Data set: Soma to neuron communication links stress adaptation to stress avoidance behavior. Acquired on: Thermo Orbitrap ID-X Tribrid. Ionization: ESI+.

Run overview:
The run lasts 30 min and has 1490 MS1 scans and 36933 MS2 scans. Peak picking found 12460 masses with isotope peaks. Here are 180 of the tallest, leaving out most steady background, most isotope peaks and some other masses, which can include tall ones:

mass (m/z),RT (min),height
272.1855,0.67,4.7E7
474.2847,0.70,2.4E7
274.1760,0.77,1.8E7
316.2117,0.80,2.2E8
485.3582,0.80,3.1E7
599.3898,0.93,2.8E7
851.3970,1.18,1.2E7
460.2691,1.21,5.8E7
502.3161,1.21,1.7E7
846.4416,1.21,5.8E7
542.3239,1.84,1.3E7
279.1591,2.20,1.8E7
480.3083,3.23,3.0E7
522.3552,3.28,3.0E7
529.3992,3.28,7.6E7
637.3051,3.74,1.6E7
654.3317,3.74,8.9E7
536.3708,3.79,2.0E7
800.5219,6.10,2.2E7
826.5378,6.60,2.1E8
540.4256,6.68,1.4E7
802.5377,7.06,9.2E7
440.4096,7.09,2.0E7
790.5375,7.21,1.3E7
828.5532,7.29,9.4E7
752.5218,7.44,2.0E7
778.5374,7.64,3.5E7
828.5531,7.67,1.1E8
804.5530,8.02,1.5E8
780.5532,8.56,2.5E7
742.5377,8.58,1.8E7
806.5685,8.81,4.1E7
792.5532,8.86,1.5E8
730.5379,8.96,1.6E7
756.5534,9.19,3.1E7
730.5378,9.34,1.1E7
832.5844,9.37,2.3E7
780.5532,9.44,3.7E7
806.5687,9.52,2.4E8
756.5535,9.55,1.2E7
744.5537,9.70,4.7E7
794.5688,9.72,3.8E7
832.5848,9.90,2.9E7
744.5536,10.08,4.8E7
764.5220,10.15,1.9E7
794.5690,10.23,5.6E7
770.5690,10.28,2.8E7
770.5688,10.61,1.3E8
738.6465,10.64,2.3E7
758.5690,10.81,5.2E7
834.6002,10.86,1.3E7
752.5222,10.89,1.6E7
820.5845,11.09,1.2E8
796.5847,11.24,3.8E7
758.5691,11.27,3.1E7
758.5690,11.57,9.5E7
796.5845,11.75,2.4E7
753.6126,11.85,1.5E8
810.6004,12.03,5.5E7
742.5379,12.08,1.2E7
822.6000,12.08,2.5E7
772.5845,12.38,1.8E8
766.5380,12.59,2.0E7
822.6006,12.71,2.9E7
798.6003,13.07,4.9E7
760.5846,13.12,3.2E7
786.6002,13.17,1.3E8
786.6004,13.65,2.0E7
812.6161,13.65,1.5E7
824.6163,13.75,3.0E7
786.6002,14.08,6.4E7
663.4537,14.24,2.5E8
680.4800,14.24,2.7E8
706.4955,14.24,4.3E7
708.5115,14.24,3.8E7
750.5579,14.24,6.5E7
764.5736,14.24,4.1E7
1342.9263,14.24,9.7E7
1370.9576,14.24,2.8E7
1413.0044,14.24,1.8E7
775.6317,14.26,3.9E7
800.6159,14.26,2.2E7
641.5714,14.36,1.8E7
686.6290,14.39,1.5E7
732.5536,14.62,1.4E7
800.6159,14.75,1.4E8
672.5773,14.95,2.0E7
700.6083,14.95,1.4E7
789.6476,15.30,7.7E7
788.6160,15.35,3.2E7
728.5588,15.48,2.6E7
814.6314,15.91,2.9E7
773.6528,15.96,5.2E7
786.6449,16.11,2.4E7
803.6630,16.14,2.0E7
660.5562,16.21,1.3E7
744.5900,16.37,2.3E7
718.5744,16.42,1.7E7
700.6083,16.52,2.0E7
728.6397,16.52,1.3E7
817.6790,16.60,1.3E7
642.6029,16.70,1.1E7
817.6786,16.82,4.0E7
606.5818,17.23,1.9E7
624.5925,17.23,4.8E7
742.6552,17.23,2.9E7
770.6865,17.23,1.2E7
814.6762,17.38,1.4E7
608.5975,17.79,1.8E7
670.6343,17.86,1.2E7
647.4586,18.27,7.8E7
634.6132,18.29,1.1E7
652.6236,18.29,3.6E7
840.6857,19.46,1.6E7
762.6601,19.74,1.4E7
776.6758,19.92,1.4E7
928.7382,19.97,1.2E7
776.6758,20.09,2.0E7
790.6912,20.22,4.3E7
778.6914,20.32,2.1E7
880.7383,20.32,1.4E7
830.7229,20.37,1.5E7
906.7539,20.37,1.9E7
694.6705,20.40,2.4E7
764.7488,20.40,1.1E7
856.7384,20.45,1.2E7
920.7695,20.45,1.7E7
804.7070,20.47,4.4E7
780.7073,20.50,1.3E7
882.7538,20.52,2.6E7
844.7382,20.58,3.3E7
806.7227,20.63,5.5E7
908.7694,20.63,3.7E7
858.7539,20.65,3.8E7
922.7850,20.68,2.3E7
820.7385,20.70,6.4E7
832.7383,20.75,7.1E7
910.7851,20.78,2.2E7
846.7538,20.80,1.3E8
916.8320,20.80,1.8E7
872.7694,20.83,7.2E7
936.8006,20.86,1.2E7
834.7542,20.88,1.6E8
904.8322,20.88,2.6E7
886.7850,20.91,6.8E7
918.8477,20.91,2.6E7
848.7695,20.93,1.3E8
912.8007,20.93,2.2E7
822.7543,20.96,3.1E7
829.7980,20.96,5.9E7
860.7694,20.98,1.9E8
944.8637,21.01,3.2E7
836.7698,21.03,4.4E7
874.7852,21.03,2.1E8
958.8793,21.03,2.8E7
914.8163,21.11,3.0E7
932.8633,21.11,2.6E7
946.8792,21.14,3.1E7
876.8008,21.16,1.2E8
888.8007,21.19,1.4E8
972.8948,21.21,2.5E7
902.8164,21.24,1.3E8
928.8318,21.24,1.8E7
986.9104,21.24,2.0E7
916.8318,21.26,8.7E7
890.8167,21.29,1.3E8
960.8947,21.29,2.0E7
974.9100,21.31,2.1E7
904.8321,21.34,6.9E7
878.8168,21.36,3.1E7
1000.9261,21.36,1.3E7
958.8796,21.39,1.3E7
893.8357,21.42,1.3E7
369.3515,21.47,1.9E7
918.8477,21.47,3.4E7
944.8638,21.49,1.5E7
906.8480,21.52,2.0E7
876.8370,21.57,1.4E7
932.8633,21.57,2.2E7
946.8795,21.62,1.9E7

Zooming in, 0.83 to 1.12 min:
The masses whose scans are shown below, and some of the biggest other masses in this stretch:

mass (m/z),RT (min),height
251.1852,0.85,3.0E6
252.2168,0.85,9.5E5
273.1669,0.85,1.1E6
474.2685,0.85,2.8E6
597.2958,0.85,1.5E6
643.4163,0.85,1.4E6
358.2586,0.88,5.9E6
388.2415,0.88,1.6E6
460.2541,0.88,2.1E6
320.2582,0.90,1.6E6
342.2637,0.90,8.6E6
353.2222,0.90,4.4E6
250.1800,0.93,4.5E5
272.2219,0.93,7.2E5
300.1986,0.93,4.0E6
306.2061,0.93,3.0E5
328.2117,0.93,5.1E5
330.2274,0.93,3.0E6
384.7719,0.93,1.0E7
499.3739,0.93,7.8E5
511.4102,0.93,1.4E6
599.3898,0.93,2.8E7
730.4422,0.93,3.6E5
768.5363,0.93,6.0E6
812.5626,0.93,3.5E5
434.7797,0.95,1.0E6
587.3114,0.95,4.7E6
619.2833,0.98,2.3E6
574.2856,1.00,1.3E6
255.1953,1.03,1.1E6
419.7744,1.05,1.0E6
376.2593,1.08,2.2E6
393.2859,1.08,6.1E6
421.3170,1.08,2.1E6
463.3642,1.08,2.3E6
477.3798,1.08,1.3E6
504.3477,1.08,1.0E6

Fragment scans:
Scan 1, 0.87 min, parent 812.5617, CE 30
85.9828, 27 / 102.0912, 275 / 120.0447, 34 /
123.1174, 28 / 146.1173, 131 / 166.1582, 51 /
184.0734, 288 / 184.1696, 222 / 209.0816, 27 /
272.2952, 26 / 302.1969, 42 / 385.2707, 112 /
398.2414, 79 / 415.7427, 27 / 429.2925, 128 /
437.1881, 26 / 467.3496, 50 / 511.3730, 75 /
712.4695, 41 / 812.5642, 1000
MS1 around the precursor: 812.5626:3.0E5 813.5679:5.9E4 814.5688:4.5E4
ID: Low-mass fragments fit 146.1173 C7H16NO2+, 102.0912 C5H12NO+.

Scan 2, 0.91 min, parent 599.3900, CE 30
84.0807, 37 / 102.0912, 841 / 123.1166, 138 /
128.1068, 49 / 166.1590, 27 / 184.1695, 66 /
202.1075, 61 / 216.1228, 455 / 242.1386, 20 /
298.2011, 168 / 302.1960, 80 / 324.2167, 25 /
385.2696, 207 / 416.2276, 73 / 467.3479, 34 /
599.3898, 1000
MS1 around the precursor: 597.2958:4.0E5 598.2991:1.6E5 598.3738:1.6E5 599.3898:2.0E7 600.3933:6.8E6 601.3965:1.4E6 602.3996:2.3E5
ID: Formula candidates: C31H55N2O9+, score 0.80. Under C31H55N2O9+: assigned ions: 467.3479 C26H47N2O5+, 416.2276 C20H34NO8+, 385.2696 C20H37N2O5+, 302.1960 C15H28NO5+, 298.2011 C16H28NO4+, 216.1228 C10H18NO4+, 202.1075 C9H16NO4+, 184.1695 C11H22NO+, 128.1068 C7H14NO+, 123.1166 C9H15+, 102.0912 C5H12NO+, 84.0807 C5H10N+.

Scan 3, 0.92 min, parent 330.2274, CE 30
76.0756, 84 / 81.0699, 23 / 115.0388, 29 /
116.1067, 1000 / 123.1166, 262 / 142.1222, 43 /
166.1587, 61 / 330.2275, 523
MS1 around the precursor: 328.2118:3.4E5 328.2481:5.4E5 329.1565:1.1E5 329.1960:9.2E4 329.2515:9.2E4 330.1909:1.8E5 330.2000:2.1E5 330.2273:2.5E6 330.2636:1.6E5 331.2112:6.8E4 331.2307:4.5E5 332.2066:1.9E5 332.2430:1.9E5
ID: C17H32NO5+; most likely C17H31NO5 as [M+H]+. No structure assigned. Estimated probability 0.97.
Peak assignments: 330.2275: precursor | 166.1587: C11H20N+ | 142.1222: C8H16NO+ | 123.1166: C9H15+ | 116.1067: C6H14NO+ | 76.0756: C3H10NO+
Candidates for C17H31NO5 [M+H]+, with the chance of each: COCCN1C(C)(C)CC(OC(=O)CCCC(=O)O)CC1(C)C (in silico) 0.09 | COCCN1C(C)(C)CC(OC(=O)CCC(=O)OC)CC1(C)C (in silico) 0.06 | something else 0.85

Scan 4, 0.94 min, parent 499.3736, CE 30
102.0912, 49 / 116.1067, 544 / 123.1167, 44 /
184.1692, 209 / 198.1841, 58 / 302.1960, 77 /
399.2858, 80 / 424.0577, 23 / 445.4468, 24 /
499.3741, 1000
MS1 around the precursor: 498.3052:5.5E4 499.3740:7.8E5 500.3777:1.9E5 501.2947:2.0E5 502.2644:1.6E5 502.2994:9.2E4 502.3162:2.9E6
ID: C27H51N2O6+; most likely C27H50N2O6 as [M+H]+. No structure assigned. Estimated probability 0.93.
Peak assignments: 499.3741: precursor | 399.2858: C21H39N2O5+ | 302.1960: C15H28NO5+ | 198.1841: C12H24NO+ | 184.1692: C11H22NO+ | 123.1167: C9H15+ | 116.1067: C6H14NO+ | 102.0912: C5H12NO+

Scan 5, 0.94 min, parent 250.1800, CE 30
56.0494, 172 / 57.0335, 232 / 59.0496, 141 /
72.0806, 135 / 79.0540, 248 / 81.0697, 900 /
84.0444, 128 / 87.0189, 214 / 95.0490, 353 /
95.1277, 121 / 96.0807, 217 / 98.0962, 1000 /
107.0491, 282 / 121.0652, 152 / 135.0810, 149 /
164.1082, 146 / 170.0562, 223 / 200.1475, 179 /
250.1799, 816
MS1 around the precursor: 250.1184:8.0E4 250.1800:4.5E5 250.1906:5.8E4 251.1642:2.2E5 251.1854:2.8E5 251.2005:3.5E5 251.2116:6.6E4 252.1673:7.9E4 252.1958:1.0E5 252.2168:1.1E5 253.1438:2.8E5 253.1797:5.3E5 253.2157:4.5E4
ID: Low-mass fragments fit 107.0491 C7H7O+, 98.0962 C6H12N+, 96.0807 C6H10N+, 95.0490 C6H7O+, 84.0444 C4H6NO+, 81.0697 C6H9+, 79.0540 C6H7+, 72.0806 C4H10N+, 57.0335 C3H5O+, 56.0494 C3H6N+.

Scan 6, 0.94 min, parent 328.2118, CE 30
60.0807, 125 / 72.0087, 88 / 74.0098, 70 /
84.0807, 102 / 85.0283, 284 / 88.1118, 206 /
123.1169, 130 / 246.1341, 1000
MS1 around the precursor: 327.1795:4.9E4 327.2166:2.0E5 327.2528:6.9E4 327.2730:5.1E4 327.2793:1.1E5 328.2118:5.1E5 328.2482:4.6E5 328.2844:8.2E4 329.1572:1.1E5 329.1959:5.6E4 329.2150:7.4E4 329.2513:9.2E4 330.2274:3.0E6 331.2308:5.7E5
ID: Ion formula probably C17H30NO5+. Estimated probability 0.67. Likely class: Fatty Acyls. The spectrum may be mixed.
Peak assignments: 246.1341: C11H20NO5+ | 123.1169: C9H15+ | 88.1118: C5H14N+ | 85.0283: C4H5O2+ | 84.0807: C5H10N+ | 72.0087: C2H2NO2+ | 60.0807: C3H10N+

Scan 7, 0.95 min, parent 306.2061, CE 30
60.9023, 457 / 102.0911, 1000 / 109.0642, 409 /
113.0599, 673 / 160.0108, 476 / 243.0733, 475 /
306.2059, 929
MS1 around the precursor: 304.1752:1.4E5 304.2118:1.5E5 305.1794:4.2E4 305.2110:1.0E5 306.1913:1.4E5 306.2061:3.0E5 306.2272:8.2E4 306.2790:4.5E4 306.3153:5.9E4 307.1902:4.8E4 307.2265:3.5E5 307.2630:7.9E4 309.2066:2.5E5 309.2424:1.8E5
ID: Ion formula probably C18H28NO3+. Estimated probability 0.65. The spectrum may be mixed.
Peak assignments: 306.2059: precursor | 113.0599: C6H9O2+ | 109.0642: C7H9O+ | 102.0911: C5H12NO+

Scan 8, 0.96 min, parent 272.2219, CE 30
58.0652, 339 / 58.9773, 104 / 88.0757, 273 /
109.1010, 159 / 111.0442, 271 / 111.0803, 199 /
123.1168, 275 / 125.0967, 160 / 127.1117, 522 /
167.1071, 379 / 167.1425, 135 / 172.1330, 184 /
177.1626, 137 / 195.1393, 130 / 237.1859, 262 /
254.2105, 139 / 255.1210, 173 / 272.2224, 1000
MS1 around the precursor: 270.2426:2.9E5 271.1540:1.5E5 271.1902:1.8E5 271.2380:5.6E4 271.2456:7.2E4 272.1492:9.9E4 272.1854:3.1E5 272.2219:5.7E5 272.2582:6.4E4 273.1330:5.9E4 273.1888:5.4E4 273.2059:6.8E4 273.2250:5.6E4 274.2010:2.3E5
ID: The ion is C15H30NO3+. Estimated probability 1.00.
Peak assignments: 272.2224: precursor | 254.2105: C15H28NO2+ | 177.1626: C13H21+ | 172.1330: C9H18NO2+ | 167.1425: C11H19O+ | 127.1117: C8H15O+ | 125.0967: C8H13O+ | 123.1168: C9H15+ | 111.0803: C7H11O+ | 111.0442: C6H7O2+ | 109.1010: C8H13+

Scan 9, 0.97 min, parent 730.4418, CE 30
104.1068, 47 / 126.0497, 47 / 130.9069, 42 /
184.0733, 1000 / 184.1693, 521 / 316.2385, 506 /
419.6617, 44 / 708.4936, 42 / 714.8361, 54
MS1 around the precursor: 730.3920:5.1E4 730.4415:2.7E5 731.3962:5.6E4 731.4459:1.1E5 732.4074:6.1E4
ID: Level 4: C41H65NO8P+.
Peak assignments: 184.1693: C11H22NO+ | 184.0733: C5H15NO4P+ | 104.1068: C5H14NO+

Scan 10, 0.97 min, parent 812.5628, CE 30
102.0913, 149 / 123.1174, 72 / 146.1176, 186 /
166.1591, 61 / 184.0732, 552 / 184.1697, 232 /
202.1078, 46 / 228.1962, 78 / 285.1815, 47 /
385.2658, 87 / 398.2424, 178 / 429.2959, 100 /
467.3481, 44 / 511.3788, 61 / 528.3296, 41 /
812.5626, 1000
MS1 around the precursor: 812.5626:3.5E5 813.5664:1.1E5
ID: Low-mass fragments fit 166.1591 C11H20N+, 146.1176 C7H16NO2+, 102.0913 C5H12NO+.

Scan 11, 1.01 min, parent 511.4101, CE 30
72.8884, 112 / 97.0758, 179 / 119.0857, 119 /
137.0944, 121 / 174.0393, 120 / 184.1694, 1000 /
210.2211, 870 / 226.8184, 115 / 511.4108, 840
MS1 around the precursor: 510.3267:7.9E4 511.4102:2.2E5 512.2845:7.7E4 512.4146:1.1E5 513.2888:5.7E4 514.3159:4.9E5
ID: Formula only (level 4): ion C29H55N2O5+; adduct uncertain.
Peak assignments: 511.4108: precursor | 210.2211: C14H28N+ | 184.1694: C11H22NO+ | 174.0393: C6H8NO5+ | 119.0857: C9H11+ | 97.0758: C5H9N2+

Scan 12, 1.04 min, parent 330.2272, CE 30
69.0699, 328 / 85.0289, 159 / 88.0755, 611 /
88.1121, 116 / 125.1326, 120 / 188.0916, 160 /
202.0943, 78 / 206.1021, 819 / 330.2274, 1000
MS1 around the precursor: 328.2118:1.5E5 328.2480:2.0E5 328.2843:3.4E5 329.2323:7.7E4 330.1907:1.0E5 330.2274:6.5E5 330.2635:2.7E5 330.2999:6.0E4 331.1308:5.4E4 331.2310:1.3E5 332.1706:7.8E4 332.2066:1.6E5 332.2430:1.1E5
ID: The ion is C17H32NO5+. Estimated probability 0.95.
Peak assignments: 330.2274: precursor | 206.1021: C8H16NO5+ | 188.0916: C8H14NO4+ | 125.1326: C9H17+ | 88.1121: C5H14N+ | 88.0755: C4H10NO+ | 85.0289: C4H5O2+ | 69.0699: C5H9+

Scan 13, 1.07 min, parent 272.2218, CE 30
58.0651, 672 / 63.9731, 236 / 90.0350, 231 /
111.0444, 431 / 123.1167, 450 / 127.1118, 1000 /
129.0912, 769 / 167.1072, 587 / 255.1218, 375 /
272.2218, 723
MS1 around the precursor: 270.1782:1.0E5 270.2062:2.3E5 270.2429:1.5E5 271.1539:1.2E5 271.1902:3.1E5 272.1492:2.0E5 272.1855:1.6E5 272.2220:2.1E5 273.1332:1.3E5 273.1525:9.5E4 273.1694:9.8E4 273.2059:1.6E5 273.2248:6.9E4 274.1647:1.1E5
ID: The ion is C15H30NO3+. Estimated probability 1.00.
Peak assignments: 272.2218: precursor | 129.0912: C7H13O2+ | 127.1118: C8H15O+ | 123.1167: C9H15+ | 111.0444: C6H7O2+

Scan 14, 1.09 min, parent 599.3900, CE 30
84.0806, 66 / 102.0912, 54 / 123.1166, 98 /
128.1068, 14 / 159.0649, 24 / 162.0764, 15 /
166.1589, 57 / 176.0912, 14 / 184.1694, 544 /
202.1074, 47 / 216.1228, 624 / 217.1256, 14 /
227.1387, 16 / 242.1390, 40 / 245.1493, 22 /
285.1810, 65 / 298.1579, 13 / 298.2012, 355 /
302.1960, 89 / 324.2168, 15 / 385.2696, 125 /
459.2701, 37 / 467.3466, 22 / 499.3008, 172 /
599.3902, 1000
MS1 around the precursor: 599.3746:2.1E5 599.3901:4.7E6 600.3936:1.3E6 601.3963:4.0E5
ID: Formula candidates: C31H55N2O9+, score 0.82. Under C31H55N2O9+: peaks explained: 499.3008 C25H43N2O8+, 459.2701 C22H39N2O8+, 385.2696 C20H37N2O5+, 302.1960 C15H28NO5+, 298.2012 C16H28NO4+, 285.1810 C14H25N2O4+, 242.1390 C12H20NO4+, 216.1228 C10H18NO4+, 202.1074 C9H16NO4+, 184.1694 C11H22NO+, 166.1589 C11H20N+, 123.1166 C9H15+, 102.0912 C5H12NO+, 84.0806 C5H10N+.

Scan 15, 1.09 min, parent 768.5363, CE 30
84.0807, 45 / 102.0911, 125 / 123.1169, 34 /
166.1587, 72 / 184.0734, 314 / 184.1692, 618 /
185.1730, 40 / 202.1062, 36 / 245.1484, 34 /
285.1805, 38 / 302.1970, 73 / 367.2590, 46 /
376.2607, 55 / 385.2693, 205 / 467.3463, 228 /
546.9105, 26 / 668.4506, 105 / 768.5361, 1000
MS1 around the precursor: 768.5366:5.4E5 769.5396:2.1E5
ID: Low-mass fragments fit 166.1587 C11H20N+, 123.1169 C9H15+, 102.0911 C5H12NO+, 84.0807 C5H10N+.

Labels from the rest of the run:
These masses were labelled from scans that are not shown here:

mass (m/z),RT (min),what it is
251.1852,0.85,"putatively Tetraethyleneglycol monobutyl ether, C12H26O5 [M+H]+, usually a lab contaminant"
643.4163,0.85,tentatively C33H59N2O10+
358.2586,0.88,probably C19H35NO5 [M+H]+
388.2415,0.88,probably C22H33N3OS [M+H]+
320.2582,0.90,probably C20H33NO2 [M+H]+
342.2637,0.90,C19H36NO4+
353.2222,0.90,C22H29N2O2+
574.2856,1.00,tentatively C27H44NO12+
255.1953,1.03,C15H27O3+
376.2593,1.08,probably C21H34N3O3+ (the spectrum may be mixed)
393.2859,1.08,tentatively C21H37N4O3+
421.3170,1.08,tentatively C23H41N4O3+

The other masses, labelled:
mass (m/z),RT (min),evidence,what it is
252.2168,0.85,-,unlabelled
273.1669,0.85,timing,"probably [M+Na]+ of the molecule that gives 251.1852 (putatively Tetraethyleneglycol monobutyl ether), usually a lab contaminant"
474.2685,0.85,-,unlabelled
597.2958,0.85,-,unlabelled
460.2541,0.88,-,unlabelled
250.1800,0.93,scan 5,unlabelled
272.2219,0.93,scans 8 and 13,C15H30NO3+
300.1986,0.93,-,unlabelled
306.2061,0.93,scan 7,tentatively C18H28NO3+ (the spectrum may be mixed)
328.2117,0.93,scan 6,tentatively C17H30NO5+ (the spectrum may be mixed)
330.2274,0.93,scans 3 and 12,probably C17H31NO5 [M+H]+
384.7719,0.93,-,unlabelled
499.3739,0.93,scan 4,probably C27H50N2O6 [M+H]+
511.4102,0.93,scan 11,C29H55N2O5+
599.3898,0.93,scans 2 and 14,unlabelled
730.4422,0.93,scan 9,C41H65NO8P+
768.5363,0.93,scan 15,unlabelled
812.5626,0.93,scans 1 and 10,unlabelled
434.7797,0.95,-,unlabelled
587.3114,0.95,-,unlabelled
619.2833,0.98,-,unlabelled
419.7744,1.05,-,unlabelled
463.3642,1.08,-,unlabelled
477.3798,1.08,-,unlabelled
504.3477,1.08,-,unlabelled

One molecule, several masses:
- At 0.85 min, 2 masses probably come from one molecule, putatively Tetraethyleneglycol monobutyl ether (C12H26O5), usually a lab contaminant: 251.1852 [M+H]+ and 273.1669 [M+Na]+.